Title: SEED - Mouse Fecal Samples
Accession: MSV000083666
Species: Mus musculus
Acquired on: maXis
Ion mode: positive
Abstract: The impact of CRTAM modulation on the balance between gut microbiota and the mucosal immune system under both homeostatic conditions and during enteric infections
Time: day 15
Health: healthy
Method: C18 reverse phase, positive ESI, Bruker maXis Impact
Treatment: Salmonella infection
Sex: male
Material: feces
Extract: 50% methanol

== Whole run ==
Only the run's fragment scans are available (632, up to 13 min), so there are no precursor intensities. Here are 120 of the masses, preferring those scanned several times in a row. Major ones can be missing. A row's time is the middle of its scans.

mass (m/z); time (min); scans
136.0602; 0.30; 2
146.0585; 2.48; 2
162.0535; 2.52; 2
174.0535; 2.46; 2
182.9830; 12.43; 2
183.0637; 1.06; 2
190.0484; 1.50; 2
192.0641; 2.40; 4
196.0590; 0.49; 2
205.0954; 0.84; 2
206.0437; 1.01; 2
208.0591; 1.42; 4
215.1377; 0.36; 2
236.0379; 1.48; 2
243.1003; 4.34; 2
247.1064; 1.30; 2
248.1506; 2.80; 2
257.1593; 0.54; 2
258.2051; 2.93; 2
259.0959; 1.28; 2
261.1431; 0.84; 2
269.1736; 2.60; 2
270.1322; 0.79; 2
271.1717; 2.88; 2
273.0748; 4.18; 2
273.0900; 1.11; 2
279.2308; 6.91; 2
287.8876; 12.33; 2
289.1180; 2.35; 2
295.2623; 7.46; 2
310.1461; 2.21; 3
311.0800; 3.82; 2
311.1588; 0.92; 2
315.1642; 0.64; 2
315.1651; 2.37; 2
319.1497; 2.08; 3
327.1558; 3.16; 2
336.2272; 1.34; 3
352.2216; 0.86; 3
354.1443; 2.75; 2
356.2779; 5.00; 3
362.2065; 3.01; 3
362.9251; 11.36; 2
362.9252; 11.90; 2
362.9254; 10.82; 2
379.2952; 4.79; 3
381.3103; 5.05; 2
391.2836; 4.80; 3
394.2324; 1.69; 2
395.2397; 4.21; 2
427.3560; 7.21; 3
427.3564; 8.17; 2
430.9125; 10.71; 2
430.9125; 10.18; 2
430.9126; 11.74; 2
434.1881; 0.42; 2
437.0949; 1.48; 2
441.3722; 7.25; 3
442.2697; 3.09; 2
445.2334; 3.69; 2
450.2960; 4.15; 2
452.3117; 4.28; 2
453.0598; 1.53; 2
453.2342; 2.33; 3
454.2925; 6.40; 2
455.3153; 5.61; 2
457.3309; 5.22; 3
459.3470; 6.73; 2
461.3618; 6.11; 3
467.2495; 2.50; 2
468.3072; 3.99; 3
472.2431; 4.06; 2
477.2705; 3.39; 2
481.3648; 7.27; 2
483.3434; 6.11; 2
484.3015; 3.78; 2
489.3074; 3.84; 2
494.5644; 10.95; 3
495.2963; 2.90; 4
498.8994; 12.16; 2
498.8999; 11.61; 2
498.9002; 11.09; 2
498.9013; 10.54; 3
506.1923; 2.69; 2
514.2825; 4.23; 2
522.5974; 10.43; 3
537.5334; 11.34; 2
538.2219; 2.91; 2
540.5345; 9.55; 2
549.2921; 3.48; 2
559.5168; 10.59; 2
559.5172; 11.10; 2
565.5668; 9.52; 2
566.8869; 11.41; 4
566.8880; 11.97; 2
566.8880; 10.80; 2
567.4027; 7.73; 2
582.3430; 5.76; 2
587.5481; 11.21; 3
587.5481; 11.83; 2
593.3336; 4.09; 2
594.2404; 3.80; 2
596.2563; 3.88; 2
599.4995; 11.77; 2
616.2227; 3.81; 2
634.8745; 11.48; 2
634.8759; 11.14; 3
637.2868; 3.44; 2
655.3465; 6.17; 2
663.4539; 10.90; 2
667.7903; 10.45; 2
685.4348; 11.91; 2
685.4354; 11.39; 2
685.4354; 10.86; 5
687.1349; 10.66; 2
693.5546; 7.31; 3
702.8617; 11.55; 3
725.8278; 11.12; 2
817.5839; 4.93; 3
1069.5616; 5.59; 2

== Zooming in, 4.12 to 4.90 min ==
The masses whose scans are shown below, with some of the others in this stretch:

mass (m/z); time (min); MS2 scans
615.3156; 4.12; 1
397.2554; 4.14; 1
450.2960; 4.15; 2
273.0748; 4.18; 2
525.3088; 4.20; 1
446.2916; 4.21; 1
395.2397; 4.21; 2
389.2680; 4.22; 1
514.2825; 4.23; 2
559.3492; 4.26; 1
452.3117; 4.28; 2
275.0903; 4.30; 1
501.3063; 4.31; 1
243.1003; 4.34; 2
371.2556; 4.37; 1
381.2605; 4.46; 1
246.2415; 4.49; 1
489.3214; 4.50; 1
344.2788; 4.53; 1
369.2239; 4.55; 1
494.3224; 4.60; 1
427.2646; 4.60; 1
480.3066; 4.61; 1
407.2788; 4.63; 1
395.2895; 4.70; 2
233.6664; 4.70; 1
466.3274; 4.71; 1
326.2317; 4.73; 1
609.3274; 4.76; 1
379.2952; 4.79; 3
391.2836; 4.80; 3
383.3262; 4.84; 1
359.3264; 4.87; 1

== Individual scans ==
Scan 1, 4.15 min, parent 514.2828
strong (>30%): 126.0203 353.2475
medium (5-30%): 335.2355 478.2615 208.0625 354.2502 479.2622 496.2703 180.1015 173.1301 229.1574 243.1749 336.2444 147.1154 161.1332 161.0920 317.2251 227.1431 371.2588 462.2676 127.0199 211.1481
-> C26H44NO7S+; most likely C26H43NO7S as [M+H]+. No structure assigned. Estimated probability 0.87. Likely class: Steroids and steroid derivatives.
Ranked candidates for C26H43NO7S [M+H]+:
CC(CCC(=O)NCCS(=O)(=O)O)C1CCC2C3C(=O)C(O)C4CC(O)CCC4(C)C3CCC12C (in silico) 0.12
7-oxo-taurodeoxycholate, CC(CCC(=O)NCCS(=O)(=O)O)C1CCC2C3C(=O)CC4CC(O)CCC4(C)C3CC(O)C12C 0.05
not listed 0.83
Assigned peaks:
m/z 126.0203 C2H8NO3S+
m/z 127.0199 C6H7OS+
m/z 147.1154 C11H15+
m/z 161.1332 C9H21S+
m/z 173.1301 C13H17+
m/z 208.0625 C7H14NO4S+
m/z 227.1431 C13H23OS+
m/z 243.1749 C14H27OS+
m/z 371.2588 C21H39O3S+ (C5H5NO4 lost)
m/z 478.2615 C26H40NO5S+ (2 H2O lost)
m/z 496.2703 C26H42NO6S+ (H2O lost)

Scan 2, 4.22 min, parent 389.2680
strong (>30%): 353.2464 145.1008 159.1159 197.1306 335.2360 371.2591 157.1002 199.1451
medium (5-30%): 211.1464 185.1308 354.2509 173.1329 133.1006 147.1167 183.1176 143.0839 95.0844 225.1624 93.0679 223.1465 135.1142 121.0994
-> Formula only (level 4): ion C24H37O4+; adduct uncertain.
Assigned peaks:
m/z 93.0679 C7H9+
m/z 95.0844 C7H11+
m/z 121.0994 C9H13+
m/z 133.1006 C10H13+
m/z 135.1142 C10H15+
m/z 143.0839 C11H11+
m/z 145.1008 C11H13+
m/z 147.1167 C11H15+
m/z 157.1002 C12H13+
m/z 159.1159 C12H15+
m/z 185.1308 C14H17+
m/z 197.1306 C15H17+ (C9H20O4 lost)
m/z 199.1451 C15H19+ (C9H18O4 lost)
m/z 211.1464 C16H19+ (C8H18O4 lost)
m/z 225.1624 C17H21+ (C7H16O4 lost)
m/z 335.2360 C24H31O+ (3 H2O lost)
m/z 353.2464 C24H33O2+ (2 H2O lost)

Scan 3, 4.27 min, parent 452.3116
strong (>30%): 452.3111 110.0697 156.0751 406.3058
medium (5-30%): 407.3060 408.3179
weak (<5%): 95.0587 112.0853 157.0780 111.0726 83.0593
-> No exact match. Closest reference: FA 18:2 amide of histidine ([M+H]+ 418.3064), shifted by +34.0055 (+H2O2). Likely C24H41N3O5, observed as [M+H]+. Most simply two hydroxyls across a double bond, position undetermined. The formula is firmer than the structure.
Assigned peaks:
m/z 83.0593 C4H7N2+
m/z 95.0587 C5H7N2+
m/z 110.0697 C5H8N3+
m/z 112.0853 C5H10N3+
m/z 156.0751 C6H10N3O2+
m/z 406.3058 C23H40N3O3+ (CH2O2 lost)
m/z 452.3111 C24H42N3O5+ (precursor)

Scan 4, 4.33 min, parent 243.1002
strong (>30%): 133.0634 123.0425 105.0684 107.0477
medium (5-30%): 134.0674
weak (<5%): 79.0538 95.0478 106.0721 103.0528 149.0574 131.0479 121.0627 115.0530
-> Equol, C15H14O3, [M+H]+, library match (level 2). SMILES Oc1ccc(C2COc3cc(O)ccc3C2)cc1. (Phenylpropanoids and polyketides > Isoflavonoids).
Assigned peaks:
m/z 79.0538 C6H7+ (C9H8O3 lost)
m/z 95.0478 C6H7O+ (piece *c1ccc(O)cc1)
m/z 105.0684 C8H9+ (C7H6O3 lost)
m/z 107.0477 C7H7O+ hydroxybenzyl
m/z 121.0627 C8H9O+ (C7H6O2 lost)
m/z 123.0425 C7H7O2+ (C8H8O lost)
m/z 133.0634 C9H9O+ (C6H6O2 lost)

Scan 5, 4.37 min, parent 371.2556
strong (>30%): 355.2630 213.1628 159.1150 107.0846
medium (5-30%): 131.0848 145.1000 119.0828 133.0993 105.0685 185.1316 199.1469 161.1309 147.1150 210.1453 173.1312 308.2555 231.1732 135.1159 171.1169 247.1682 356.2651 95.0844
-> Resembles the [M+H-2H2O]+ spectrum of 6a,12a-Dihydroxylithocholic acid (CC(CCC(=O)O)C1CCC2C3CC(O)C4CC(O)CCC4(C)C3CC(O)C12C, m/z 373.2737); the precursor differs by -H2. That gives C24H35O3+. Treat the relationship as a lead only.
Assigned peaks:
m/z 95.0844 C7H11+
m/z 105.0685 C8H9+
m/z 107.0846 C8H11+
m/z 119.0828 C9H11+
m/z 131.0848 C10H11+
m/z 133.0993 C10H13+
m/z 135.1159 C10H15+
m/z 145.1000 C11H13+
m/z 147.1150 C11H15+
m/z 159.1150 C12H15+
m/z 161.1309 C12H17+
m/z 173.1312 C13H17+ (C11H18O3 lost)
m/z 185.1316 C14H17+ (C10H18O3 lost)
m/z 199.1469 C15H19+ (C9H16O3 lost)
m/z 213.1628 C16H21+ (C8H14O3 lost)
m/z 231.1732 C16H23O+ (C8H12O2 lost)
m/z 247.1682 C16H23O2+ (C8H12O lost)

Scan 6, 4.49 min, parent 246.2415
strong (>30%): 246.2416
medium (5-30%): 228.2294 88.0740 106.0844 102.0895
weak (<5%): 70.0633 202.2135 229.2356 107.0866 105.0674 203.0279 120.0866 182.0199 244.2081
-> Composition C14H32NO2+; not identified further. Estimated probability 1.00.
Assigned peaks:
m/z 202.2135 C12H28NO+ (C2H4O lost)
m/z 228.2294 C14H30NO+ (H2O lost)
m/z 246.2416 C14H32NO2+ (precursor)

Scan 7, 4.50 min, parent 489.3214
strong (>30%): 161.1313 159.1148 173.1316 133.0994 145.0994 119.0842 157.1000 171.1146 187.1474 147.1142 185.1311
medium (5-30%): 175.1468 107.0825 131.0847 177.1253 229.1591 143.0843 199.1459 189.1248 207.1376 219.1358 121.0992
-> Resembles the [M+H]+ spectrum of Bridgesigenin A (CC1(CO)CC2C3=CCC4C5(C)CCC(O)C(C)(C)C5CCC4(C)C3(C)C3CC2(CC1O)C(=O)O3, m/z 487.3418); the precursor differs by +O -CH2. Formula C29H44O6, [M+H]+. The link is tentative.
Assigned peaks:
m/z 119.0842 C9H11+
m/z 121.0992 C9H13+
m/z 131.0847 C10H11+
m/z 133.0994 C10H13+
m/z 143.0843 C11H11+
m/z 145.0994 C11H13+
m/z 147.1142 C11H15+
m/z 157.1000 C12H13+
m/z 159.1148 C12H15+
m/z 161.1313 C12H17+
m/z 171.1146 C13H15+
m/z 173.1316 C13H17+
m/z 175.1468 C13H19+
m/z 177.1253 C12H17O+
m/z 185.1311 C14H17+
m/z 187.1474 C14H19+
m/z 189.1248 C13H17O+
m/z 199.1459 C15H19+
m/z 207.1376 C13H19O2+
m/z 219.1358 C14H19O2+

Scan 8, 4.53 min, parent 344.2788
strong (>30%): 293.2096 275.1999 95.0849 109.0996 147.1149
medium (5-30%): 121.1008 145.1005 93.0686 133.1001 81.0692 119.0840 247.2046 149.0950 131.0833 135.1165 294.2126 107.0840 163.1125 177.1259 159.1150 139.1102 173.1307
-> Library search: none. Ranked ion formulas (unconfirmed): C19H38NO4+ 0.48. By mass alone: 135.1165 C10H15+, 133.1001 C10H13+, 121.1008 C9H13+, 95.0849 C7H11+, 81.0692 C6H9+.

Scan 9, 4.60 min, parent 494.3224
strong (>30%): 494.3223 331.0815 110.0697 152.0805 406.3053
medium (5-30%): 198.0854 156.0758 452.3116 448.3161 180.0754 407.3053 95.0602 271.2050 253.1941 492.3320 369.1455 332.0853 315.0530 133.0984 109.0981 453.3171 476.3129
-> Tentative composition C24H49NO7P+. This spectrum alone may not be enough to confirm it. Estimated probability 0.52.
Assigned peaks:
m/z 133.0984 C10H13+
m/z 156.0758 C4H15NO3P+
m/z 180.0754 C6H15NO3P+
m/z 198.0854 C6H17NO4P+
m/z 253.1941 C19H25+
m/z 271.2050 C19H27O+
m/z 406.3053 C21H45NO4P+ (C3H4O3 lost)
m/z 448.3161 C23H47NO5P+ (CH2O2 lost)
m/z 452.3116 C22H47NO6P+ (C2H2O lost)
m/z 476.3129 C24H47NO6P+ (H2O lost)
m/z 494.3223 C24H49NO7P+ (precursor)

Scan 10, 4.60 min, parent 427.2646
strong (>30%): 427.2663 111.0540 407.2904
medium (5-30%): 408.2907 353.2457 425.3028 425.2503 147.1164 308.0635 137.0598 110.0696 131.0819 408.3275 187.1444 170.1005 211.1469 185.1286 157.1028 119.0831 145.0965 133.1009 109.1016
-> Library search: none. No confident formula. By mass alone: 109.1016 C8H13+.

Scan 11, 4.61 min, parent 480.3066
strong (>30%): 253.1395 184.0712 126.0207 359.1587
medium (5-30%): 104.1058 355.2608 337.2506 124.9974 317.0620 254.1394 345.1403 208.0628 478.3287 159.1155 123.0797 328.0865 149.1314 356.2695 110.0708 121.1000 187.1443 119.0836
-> Fragments are those of a lysophosphatidylcholine. Mass fits LPC 15:1, C23H46NO7P, as [M+H]+.
Assigned peaks:
m/z 104.1058 C5H14NO+
m/z 119.0836 C9H11+
m/z 121.1000 C9H13+
m/z 123.0797 C8H11O+
m/z 124.9974 C2H6O4P+
m/z 149.1314 C11H17+
m/z 159.1155 C12H15+
m/z 184.0712 C5H15NO4P+
m/z 187.1443 C14H19+
m/z 253.1395 C14H21O4+

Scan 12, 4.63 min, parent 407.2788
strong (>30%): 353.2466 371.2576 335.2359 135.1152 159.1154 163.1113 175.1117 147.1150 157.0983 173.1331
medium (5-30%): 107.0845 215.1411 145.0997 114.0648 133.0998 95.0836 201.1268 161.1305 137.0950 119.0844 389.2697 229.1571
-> C24H39O5+; most likely C24H38O5 as [M+H]+. No structure assigned. Estimated probability 0.82. Likely class: Steroids and steroid derivatives.
Ranked candidates for C24H38O5 [M+H]+:
CC(CCC(=O)O)C1CCC2C3C(O)C(=O)C4CC(O)CCC4(C)C3CCC12C 0.09
2beta,3beta-Dihydroxy-6-oxo-5alpha-cholan-24-oic Acid, CC(CCC(=O)O)C1CCC2C3CC(=O)C4CC(O)C(O)CC4(C)C3CCC12C 0.03
not listed 0.88
Assigned peaks:
m/z 95.0836 C7H11+
m/z 107.0845 C8H11+
m/z 119.0844 C9H11+
m/z 133.0998 C10H13+
m/z 135.1152 C10H15+
m/z 137.0950 C9H13O+
m/z 145.0997 C11H13+
m/z 147.1150 C11H15+
m/z 157.0983 C12H13+
m/z 159.1154 C12H15+
m/z 161.1305 C12H17+
m/z 163.1113 C11H15O+
m/z 175.1117 C12H15O+
m/z 201.1268 C14H17O+
m/z 215.1411 C15H19O+ (C9H20O4 lost)
m/z 229.1571 C16H21O+ (C8H18O4 lost)
m/z 335.2359 C24H31O+
m/z 353.2466 C24H33O2+ (3 H2O lost)
m/z 371.2576 C24H35O3+ (2 H2O lost)

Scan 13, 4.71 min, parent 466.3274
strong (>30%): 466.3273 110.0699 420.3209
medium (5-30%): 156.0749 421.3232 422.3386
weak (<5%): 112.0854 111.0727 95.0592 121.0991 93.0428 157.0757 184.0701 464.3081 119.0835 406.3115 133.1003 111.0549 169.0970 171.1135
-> C25H44N3O5+; most likely C25H43N3O5 as [M+H]+. No structure assigned. Estimated probability 0.92. Likely class: Carboxylic acids and derivatives.
Ranked candidates for C25H43N3O5 [M+H]+:
O=C(O)CCCCCCCCCCCCCCCCCC(=O)NC(Cc1cnc[nH]1)C(=O)O (in silico) 0.20
not listed 0.80
Assigned peaks:
m/z 93.0428 C5H5N2+
m/z 95.0592 C5H7N2+
m/z 110.0699 C5H8N3+
m/z 112.0854 C5H10N3+
m/z 121.0991 C9H13+
m/z 156.0749 C6H10N3O2+
m/z 184.0701 C7H10N3O3+
m/z 420.3209 C24H42N3O3+ (CH2O2 lost)
m/z 466.3273 C25H44N3O5+ (precursor)

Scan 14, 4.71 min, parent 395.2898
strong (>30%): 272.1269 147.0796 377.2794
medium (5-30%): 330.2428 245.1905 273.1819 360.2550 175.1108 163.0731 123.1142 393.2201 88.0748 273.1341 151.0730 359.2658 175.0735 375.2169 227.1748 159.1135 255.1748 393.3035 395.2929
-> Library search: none. No confident formula. Mass differences fit H2O to 377.2794, 2 H2O to 359.2658. By mass alone: 88.0748 C4H10NO+.

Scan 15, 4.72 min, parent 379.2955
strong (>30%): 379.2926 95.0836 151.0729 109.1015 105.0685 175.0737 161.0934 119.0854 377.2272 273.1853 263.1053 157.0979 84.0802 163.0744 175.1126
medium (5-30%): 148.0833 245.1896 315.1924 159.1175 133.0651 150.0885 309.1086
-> Tentative composition C22H39N2O3+. A better scan would help confirm this. Estimated probability 0.90.
Assigned peaks:
m/z 84.0802 C5H10N+
m/z 95.0836 C7H11+
m/z 105.0685 C8H9+
m/z 109.1015 C8H13+
m/z 119.0854 C9H11+
m/z 150.0885 C9H12NO+
m/z 151.0729 C9H11O2+
m/z 157.0979 C12H13+
m/z 161.0934 C11H13O+
m/z 163.0744 C10H11O2+
m/z 175.0737 C11H11O2+
m/z 245.1896 C17H25O+ (C5H14N2O2 lost)
m/z 379.2926 C22H39N2O3+ (precursor)

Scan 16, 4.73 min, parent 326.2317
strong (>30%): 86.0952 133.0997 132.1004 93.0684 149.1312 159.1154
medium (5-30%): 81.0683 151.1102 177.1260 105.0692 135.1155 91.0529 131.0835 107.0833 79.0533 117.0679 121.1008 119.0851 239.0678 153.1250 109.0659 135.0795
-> Composition C18H32NO4+; not identified further. Estimated probability 1.00. Likely class: Carboxylic acids and derivatives.
Ranked candidates for C18H31NO4 [M+H]+:
N-<9,10-dihydrojasmonoyl>-(S)-isoleucine, CCCCCC1C(=O)CCC1CC(=O)NC(C(=O)O)C(C)CC 0.21
not listed 0.79
Assigned peaks:
m/z 79.0533 C6H7+
m/z 81.0683 C6H9+
m/z 86.0952 C5H12N+
m/z 91.0529 C7H7+
m/z 93.0684 C7H9+
m/z 105.0692 C8H9+
m/z 107.0833 C8H11+
m/z 117.0679 C9H9+
m/z 119.0851 C9H11+
m/z 121.1008 C9H13+
m/z 131.0835 C10H11+
m/z 132.1004 C6H14NO2+ (C12H18O2 lost)
m/z 133.0997 C10H13+ (C8H19NO4 lost)
m/z 135.0795 C9H11O+ (C9H21NO3 lost)
m/z 135.1155 C10H15+ (C8H17NO4 lost)
m/z 149.1312 C11H17+ (C7H15NO4 lost)
m/z 151.1102 C10H15O+ (C8H17NO3 lost)
m/z 153.1250 C10H17O+ (C8H15NO3 lost)
m/z 159.1154 C12H15+
m/z 177.1260 C12H17O+ (C6H15NO3 lost)

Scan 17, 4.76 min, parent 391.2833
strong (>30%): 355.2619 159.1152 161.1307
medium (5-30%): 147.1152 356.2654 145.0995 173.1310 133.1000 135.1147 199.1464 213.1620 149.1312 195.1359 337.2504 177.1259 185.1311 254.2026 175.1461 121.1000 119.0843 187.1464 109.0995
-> C24H39O4+; most likely C24H38O4 as [M+H]+. No structure assigned. Estimated probability 0.81.
Ranked candidates:
CC(CCC(=O)O)C1CCC2C3CC(=O)C4CC(O)CCC4(C)C3CCC12C as [M+H]+ 0.16
3beta,7beta-Dihydroxychol-5-en-24-oic Acid, CC(CCC(=O)O)C1CCC2C3C(O)C=C4CC(O)CCC4(C)C3CCC12C as [M+H]+ 0.06
Muricholic acid, CC(CCC(=O)O)C1CCC2C3C(O)C(O)C4CC(O)CCC4(C)C3CCC12C as [M+H-H2O]+ 0.04
12alpha-hydroxy-3-oxo-5beta-cholan-24-oate, CC(CCC(=O)O)C1CCC2C3CCC4CC(=O)CCC4(C)C3CC(O)C12C as [M+H]+ 0.04
not listed 0.70
Assigned peaks:
m/z 109.0995 C8H13+
m/z 119.0843 C9H11+
m/z 121.1000 C9H13+
m/z 133.1000 C10H13+
m/z 135.1147 C10H15+
m/z 145.0995 C11H13+
m/z 147.1152 C11H15+
m/z 149.1312 C11H17+
m/z 159.1152 C12H15+
m/z 161.1307 C12H17+
m/z 173.1310 C13H17+
m/z 175.1461 C13H19+
m/z 177.1259 C12H17O+
m/z 185.1311 C14H17+
m/z 187.1464 C14H19+
m/z 195.1359 C12H19O2+ (C12H20O2 lost)
m/z 199.1464 C15H19+ (C9H20O4 lost)
m/z 213.1620 C16H21+ (C8H18O4 lost)
m/z 337.2504 C24H33O+ (3 H2O lost)
m/z 355.2619 C24H35O2+ (2 H2O lost)

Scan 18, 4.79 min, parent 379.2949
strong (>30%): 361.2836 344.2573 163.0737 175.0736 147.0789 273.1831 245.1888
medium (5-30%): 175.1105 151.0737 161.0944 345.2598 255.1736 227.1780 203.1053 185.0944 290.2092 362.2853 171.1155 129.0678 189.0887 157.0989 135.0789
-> Tentative composition C22H39N2O3+. Estimated probability 0.54.
Assigned peaks:
m/z 129.0678 C10H9+
m/z 135.0789 C9H11O+
m/z 147.0789 C10H11O+
m/z 151.0737 C9H11O2+
m/z 157.0989 C12H13+
m/z 161.0944 C11H13O+
m/z 163.0737 C10H11O2+
m/z 171.1155 C13H15+
m/z 175.0736 C11H11O2+
m/z 175.1105 C12H15O+
m/z 185.0944 C13H13O+
m/z 189.0887 C12H13O2+
m/z 203.1053 C13H15O2+
m/z 245.1888 C17H25O+ (C5H14N2O2 lost)
m/z 290.2092 C18H28NO2+ (C4H11NO lost)
m/z 344.2573 C22H34NO2+ (H2O + NH3 lost)
m/z 361.2836 C22H37N2O2+ (H2O lost)

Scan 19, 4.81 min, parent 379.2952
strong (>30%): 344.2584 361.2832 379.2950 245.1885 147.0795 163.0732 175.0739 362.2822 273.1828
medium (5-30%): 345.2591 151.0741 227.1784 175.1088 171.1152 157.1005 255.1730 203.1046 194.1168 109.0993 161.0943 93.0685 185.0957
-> C22H39N2O3+; most likely C22H38N2O3 as [M+H]+. No structure assigned. Estimated probability 0.82.
Assigned peaks:
m/z 93.0685 C7H9+
m/z 109.0993 C8H13+
m/z 147.0795 C10H11O+
m/z 151.0741 C9H11O2+
m/z 157.1005 C12H13+
m/z 161.0943 C11H13O+
m/z 163.0732 C10H11O2+
m/z 171.1152 C13H15+
m/z 175.0739 C11H11O2+
m/z 175.1088 C12H15O+
m/z 185.0957 C13H13O+
m/z 194.1168 C11H16NO2+ (C11H23NO lost)
m/z 203.1046 C13H15O2+
m/z 245.1885 C17H25O+ (C5H14N2O2 lost)
m/z 344.2584 C22H34NO2+ (H2O + NH3 lost)
m/z 361.2832 C22H37N2O2+ (H2O lost)
m/z 379.2950 C22H39N2O3+ (precursor)

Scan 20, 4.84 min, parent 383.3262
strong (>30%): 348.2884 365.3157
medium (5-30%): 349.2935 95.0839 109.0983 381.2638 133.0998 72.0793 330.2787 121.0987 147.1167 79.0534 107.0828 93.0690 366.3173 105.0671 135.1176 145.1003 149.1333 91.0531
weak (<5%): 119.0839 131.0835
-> C22H43N2O3+; most likely C22H42N2O3 as [M+H]+. No structure assigned. Estimated probability 0.83.
Assigned peaks:
m/z 72.0793 C4H10N+
m/z 79.0534 C6H7+
m/z 91.0531 C7H7+
m/z 93.0690 C7H9+
m/z 95.0839 C7H11+
m/z 105.0671 C8H9+
m/z 107.0828 C8H11+
m/z 119.0839 C9H11+
m/z 121.0987 C9H13+
m/z 131.0835 C10H11+
m/z 133.0998 C10H13+
m/z 145.1003 C11H13+
m/z 147.1167 C11H15+
m/z 330.2787 C22H36NO+ (2 H2O + NH3 lost)
m/z 348.2884 C22H38NO2+ (H2O + NH3 lost)
m/z 365.3157 C22H41N2O2+ (H2O lost)

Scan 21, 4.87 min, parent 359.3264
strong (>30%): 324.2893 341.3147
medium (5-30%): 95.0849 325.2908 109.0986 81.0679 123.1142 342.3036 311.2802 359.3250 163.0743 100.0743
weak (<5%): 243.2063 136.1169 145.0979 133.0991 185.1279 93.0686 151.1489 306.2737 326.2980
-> C20H43N2O3+; most likely C20H42N2O3 as [M+H]+. No structure assigned. Estimated probability 0.92.
Ranked candidates for C20H42N2O3 [M+H]+:
NCCCCNC(=O)CCCCCCCCC(O)CCCCCCO (in silico) 0.09
NCCCCNC(=O)CCCCCCCC(O)CCCCCCCO (in silico) 0.07
not listed 0.84
Assigned peaks:
m/z 81.0679 C6H9+
m/z 95.0849 C7H11+
m/z 100.0743 C5H10NO+
m/z 109.0986 C8H13+
m/z 123.1142 C9H15+
m/z 133.0991 C10H13+
m/z 243.2063 C13H27N2O2+ (C7H16O lost)
m/z 324.2893 C20H38NO2+ (H2O + NH3 lost)
m/z 341.3147 C20H41N2O2+ (H2O lost)
m/z 359.3250 C20H43N2O3+ (precursor)

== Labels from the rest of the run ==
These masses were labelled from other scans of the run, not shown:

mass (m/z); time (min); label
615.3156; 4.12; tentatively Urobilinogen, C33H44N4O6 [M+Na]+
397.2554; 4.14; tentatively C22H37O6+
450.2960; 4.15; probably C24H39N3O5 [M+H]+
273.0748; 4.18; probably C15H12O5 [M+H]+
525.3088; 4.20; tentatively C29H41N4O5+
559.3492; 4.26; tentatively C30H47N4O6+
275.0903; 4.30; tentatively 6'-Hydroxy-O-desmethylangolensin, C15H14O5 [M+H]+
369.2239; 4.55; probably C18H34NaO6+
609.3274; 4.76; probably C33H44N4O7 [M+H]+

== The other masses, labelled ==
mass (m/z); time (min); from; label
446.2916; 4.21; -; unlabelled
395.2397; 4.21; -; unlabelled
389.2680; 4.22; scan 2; C24H37O4+
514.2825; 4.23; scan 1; probably C26H43NO7S [M+H]+
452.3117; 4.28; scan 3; probably C24H41N3O5 [M+H]+
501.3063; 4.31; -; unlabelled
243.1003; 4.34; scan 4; putatively Equol, C15H14O3 [M+H]+
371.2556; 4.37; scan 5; C24H35O3+
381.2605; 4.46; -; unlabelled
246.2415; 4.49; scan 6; C14H32NO2+
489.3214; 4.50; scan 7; probably C29H44O6 [M+H]+
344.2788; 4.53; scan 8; unlabelled
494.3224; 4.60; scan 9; tentatively C24H49NO7P+
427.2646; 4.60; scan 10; unlabelled
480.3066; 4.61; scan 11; LPC 15:1, C23H46NO7P [M+H]+
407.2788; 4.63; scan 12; probably C24H38O5 [M+H]+
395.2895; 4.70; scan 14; unlabelled
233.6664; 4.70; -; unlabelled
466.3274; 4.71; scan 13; probably C25H43N3O5 [M+H]+
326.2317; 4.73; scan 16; C18H32NO4+
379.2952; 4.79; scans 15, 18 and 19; probably C22H38N2O3 [M+H]+
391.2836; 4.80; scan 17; probably C24H38O4 [M+H]+
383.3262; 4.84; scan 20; probably C22H42N2O3 [M+H]+
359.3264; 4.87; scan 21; probably C20H42N2O3 [M+H]+